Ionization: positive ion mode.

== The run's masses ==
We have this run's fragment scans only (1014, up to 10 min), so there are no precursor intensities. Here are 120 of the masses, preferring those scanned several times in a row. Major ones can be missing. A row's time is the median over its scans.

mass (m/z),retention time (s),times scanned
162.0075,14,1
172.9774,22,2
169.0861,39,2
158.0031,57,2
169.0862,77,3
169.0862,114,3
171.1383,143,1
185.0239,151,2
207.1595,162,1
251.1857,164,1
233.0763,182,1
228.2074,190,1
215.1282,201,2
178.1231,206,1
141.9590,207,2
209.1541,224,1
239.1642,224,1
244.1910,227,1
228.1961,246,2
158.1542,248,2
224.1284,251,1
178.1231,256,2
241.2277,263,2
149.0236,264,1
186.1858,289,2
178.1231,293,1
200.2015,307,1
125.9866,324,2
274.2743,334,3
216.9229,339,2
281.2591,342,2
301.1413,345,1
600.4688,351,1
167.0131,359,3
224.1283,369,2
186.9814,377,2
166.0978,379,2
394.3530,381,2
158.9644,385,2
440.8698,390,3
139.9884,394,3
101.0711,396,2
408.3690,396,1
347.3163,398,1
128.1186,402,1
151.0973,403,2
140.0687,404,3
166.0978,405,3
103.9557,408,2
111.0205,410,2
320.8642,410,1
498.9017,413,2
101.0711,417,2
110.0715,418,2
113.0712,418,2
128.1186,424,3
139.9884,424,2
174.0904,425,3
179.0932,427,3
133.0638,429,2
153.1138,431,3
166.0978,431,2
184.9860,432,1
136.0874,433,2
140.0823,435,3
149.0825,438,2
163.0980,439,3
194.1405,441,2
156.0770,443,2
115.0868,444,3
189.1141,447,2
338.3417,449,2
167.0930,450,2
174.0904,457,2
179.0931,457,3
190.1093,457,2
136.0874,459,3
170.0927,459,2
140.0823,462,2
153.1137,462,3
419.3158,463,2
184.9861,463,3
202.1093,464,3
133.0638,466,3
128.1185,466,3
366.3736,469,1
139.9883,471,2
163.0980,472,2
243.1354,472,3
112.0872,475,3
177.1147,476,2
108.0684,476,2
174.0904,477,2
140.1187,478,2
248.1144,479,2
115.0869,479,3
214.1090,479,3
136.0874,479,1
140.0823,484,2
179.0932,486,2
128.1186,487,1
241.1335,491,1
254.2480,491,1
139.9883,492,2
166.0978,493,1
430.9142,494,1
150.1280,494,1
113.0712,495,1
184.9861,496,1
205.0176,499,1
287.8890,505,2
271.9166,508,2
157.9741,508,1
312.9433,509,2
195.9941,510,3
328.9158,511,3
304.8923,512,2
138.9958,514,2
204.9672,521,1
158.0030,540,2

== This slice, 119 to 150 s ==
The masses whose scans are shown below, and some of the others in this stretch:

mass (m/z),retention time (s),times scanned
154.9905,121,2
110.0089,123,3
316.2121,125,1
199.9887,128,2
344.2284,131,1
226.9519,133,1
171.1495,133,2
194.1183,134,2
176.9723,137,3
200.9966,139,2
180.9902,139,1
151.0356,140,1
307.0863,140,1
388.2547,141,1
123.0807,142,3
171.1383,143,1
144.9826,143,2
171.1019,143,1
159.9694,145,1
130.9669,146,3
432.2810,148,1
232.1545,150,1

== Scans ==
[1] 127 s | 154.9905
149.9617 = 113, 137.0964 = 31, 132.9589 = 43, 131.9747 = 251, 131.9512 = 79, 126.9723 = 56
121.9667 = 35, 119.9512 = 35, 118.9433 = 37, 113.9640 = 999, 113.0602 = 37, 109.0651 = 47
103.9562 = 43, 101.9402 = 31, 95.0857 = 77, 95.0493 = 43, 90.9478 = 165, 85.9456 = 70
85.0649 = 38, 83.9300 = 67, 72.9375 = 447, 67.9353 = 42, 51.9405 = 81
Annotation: Likely inorganic or metal-containing ion.

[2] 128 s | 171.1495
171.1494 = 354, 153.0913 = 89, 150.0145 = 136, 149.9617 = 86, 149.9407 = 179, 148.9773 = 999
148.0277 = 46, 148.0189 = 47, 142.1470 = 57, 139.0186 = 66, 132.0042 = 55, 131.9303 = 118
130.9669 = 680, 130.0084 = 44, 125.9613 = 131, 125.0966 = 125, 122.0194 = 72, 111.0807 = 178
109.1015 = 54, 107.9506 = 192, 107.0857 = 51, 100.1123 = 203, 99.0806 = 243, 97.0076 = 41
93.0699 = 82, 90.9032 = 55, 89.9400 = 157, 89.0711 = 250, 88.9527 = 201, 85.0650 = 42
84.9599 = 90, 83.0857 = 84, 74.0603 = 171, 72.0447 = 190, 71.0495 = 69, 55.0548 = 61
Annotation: Tentative composition C9H19N2O+. Much of the strong signal is not assigned to this ion.

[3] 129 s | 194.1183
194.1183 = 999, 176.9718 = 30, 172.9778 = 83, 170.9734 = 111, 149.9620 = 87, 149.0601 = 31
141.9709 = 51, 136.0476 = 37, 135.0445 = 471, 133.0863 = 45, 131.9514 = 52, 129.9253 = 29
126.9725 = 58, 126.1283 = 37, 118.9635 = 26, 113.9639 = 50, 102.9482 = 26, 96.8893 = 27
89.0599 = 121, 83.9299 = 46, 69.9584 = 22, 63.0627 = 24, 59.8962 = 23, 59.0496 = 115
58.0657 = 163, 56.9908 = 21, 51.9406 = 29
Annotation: Tentative composition C11H16NO2+.
Chance of each structure for C11H16NO2 [M]+: 0.47 (3-carboxyphenyl)methyl-trimethylazanium, C[N+](C)(C)Cc1cccc(C(=O)O)c1 | 0.05 (4-carboxyphenyl)methyl-trimethylazanium, C[N+](C)(C)Cc1ccc(C(=O)O)cc1 | 0.48 other
Annotated peaks: 194.1183 = precursor | 149.0601 = C9H9O2+ (loss of C2H7N) | 135.0445 = C8H7O2+ (loss of C3H9N) | 59.0496 = C3H7O+ | 58.0657 = C3H8N+

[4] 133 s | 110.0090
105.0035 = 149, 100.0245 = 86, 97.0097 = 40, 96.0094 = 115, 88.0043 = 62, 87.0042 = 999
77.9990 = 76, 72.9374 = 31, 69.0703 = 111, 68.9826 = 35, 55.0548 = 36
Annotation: Likely magnesium adduct ion: MgC3H4NO2+.

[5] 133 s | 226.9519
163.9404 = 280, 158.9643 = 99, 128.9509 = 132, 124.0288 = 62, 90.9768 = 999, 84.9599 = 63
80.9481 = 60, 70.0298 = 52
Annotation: Likely salt cluster ion.

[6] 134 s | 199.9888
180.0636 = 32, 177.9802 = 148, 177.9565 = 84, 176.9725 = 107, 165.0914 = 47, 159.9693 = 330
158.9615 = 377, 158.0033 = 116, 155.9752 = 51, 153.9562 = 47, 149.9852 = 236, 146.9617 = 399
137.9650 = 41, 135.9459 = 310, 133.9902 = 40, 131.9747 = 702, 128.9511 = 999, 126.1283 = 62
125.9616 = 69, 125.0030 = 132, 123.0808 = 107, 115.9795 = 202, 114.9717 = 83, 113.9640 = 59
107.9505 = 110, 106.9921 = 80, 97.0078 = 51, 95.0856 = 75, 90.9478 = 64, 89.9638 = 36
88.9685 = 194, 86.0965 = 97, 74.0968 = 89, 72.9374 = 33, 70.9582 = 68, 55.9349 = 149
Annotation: Likely inorganic or metal-containing ion.

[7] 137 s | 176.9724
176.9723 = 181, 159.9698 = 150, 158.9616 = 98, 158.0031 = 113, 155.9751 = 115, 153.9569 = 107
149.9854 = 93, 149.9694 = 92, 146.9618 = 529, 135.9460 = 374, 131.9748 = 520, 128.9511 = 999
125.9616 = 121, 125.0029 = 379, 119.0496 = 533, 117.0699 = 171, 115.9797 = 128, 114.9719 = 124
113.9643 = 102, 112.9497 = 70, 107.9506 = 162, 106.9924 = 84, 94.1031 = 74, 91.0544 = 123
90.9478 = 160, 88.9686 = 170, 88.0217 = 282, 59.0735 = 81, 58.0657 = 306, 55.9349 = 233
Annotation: Likely inorganic or metal-containing ion.

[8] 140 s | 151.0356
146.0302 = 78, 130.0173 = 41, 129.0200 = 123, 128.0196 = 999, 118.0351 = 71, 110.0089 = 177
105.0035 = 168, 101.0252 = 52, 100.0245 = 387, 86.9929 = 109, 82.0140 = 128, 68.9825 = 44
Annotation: Likely magnesium adduct ion: MgC5H7N2O2+.

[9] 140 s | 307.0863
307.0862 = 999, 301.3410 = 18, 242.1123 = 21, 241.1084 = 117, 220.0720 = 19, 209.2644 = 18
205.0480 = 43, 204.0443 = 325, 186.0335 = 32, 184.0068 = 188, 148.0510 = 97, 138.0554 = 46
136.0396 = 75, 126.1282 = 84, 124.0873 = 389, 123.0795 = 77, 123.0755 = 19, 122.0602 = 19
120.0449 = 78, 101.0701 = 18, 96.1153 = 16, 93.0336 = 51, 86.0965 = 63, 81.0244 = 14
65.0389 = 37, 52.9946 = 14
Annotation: [M+H]+ of C13H14N4O3S, probably Cc1cc(C)nc(NS(=O)(=O)c2ccc(NC=O)cc2)n1. Class: Benzene and substituted derivatives.
Chance of each structure for C13H14N4O3S [M+H]+: 0.71 Cc1cc(C)nc(NS(=O)(=O)c2ccc(NC=O)cc2)n1 | 0.29 other
Annotated peaks: 307.0862 = precursor | 241.1084 = C13H13N4O+ (loss of H2O2S) | 220.0720 = C10H10N3O3+ (loss of C3H5NS) | 204.0443 = C6H10N3O3S+ | 186.0335 = C6H8N3O2S+ | 184.0068 = C7H6NO3S+ | 148.0510 = C7H6N3O+ | 138.0554 = C7H8NO2+ | 136.0396 = C7H6NO2+ | 124.0873 = C6H10N3+ | 123.0795 = C6H9N3+• | 122.0602 = C7H8NO+ | 120.0449 = C7H6NO+ | 93.0336 = C6H5O+ | 65.0389 = C5H5+

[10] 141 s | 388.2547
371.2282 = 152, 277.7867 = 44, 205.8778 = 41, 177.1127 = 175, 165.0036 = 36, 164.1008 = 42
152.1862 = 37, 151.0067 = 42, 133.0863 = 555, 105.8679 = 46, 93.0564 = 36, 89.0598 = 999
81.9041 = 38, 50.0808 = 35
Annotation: [M+NH4]+ of C16H34O9, probably Octaethylene glycol, OCCOCCOCCOCCOCCOCCOCCOCCO. Class: Organooxygen compounds.
Chance of each structure for C16H34O9 [M+NH4]+: 0.88 Octaethylene glycol, OCCOCCOCCOCCOCCOCCOCCOCCO | 0.12 other
Annotated peaks: 371.2282 = C16H35O9+ (loss of NH3) | 177.1127 = C8H17O4+ | 133.0863 = C6H13O3+ | 89.0598 = C4H9O2+

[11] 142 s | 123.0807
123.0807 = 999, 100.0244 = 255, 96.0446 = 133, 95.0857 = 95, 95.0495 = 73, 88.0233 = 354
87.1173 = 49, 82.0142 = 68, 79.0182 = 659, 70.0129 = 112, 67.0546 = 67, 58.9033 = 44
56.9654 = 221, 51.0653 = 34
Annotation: C8H11O+; most likely C8H10O as [M+H]+. No structure assigned.

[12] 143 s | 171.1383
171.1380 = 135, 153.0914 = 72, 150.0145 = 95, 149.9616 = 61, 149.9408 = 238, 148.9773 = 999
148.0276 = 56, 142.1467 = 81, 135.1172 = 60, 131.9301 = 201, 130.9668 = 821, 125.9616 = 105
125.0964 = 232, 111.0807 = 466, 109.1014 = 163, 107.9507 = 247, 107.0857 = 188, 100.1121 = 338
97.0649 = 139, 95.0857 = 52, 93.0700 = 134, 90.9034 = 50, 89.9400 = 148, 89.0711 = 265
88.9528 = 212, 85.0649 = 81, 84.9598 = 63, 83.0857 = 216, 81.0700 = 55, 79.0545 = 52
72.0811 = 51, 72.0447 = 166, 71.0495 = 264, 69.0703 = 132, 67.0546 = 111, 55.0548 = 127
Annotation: C10H19O2+; most likely C10H18O2 as [M+H]+. No structure assigned. Much of the strong signal is not assigned to this ion.

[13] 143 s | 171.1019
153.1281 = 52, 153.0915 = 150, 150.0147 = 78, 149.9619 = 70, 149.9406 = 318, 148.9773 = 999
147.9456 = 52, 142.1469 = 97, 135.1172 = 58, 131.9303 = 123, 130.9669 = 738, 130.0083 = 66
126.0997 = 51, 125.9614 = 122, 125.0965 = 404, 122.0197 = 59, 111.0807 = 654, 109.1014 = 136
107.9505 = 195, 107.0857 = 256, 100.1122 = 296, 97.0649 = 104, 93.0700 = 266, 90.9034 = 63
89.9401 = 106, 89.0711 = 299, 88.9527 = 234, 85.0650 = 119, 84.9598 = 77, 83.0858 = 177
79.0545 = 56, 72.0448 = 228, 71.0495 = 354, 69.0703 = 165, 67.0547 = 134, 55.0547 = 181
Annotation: C9H15O3+; most likely C9H14O3 as [M+H]+. No structure assigned. Much of the strong signal is not assigned to this ion.

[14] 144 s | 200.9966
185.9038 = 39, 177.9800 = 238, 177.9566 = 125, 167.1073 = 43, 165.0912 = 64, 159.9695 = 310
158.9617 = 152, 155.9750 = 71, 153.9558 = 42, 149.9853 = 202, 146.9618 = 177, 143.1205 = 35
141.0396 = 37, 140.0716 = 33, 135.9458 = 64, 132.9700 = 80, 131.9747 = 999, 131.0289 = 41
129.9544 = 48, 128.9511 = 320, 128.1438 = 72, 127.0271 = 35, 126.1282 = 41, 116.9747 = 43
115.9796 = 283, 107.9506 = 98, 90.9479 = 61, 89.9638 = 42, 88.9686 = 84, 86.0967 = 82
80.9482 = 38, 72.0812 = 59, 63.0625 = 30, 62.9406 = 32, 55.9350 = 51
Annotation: Likely inorganic or metal-containing ion.

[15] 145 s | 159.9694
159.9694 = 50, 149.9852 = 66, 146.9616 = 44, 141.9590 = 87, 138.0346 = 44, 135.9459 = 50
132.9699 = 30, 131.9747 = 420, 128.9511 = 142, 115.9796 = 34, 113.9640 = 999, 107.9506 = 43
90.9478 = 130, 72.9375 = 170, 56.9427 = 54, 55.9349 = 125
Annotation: Likely inorganic or metal-containing ion.

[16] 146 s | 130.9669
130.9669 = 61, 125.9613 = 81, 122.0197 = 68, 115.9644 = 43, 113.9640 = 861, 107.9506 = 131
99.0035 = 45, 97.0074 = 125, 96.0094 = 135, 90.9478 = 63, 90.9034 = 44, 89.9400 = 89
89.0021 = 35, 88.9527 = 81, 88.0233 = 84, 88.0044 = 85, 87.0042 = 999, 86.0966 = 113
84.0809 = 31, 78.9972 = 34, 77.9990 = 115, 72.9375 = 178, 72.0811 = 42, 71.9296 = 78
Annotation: Likely iron adduct ion: FeC2H5NO2+. This scan alone may not settle the call.

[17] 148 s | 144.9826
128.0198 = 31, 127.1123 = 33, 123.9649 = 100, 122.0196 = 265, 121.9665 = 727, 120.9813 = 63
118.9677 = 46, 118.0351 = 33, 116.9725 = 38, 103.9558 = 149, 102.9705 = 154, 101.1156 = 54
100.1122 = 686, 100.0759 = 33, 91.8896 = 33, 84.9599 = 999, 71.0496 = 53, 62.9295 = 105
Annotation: Likely inorganic or metal-containing ion.

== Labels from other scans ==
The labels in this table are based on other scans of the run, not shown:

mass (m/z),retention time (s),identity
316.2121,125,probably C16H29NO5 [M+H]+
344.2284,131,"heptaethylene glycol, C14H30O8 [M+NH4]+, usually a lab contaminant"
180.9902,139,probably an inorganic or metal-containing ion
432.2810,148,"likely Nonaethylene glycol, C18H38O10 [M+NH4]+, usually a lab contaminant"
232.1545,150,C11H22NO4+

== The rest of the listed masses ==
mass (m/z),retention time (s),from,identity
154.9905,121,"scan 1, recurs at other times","probably an inorganic or metal-containing ion (perhaps background, or a peak's tail)"
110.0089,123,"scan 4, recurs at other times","probably a magnesium adduct ion (perhaps background, or a peak's tail)"
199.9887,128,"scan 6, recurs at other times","probably an inorganic or metal-containing ion (perhaps background, or a peak's tail)"
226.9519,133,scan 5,probably a salt cluster ion
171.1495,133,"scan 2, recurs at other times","tentatively C9H19N2O+ (the spectrum may be mixed) (perhaps background, or a peak's tail)"
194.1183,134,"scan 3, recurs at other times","tentatively C11H16NO2+ (perhaps background, or a peak's tail)"
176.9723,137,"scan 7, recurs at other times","probably an inorganic or metal-containing ion (perhaps background, or a peak's tail)"
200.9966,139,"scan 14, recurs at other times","probably an inorganic or metal-containing ion (perhaps background, or a peak's tail)"
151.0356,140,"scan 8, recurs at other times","probably a magnesium adduct ion (perhaps background, or a peak's tail)"
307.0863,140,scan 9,"likely Cc1cc(C)nc(NS(=O)(=O)c2ccc(NC=O)cc2)n1, C13H14N4O3S [M+H]+"
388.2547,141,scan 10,"likely Octaethylene glycol, C16H34O9 [M+NH4]+, usually a lab contaminant"
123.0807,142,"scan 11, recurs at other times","probably C8H10O [M+H]+ (perhaps background, or a peak's tail)"
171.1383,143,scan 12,probably C10H18O2 [M+H]+ (the spectrum may be mixed)
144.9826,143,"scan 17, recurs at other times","probably an inorganic or metal-containing ion (perhaps background, or a peak's tail)"
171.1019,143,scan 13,probably C9H14O3 [M+H]+ (the spectrum may be mixed)
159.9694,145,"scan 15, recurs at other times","probably an inorganic or metal-containing ion (perhaps background, or a peak's tail)"
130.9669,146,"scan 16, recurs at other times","probably an iron adduct ion (perhaps background, or a peak's tail)"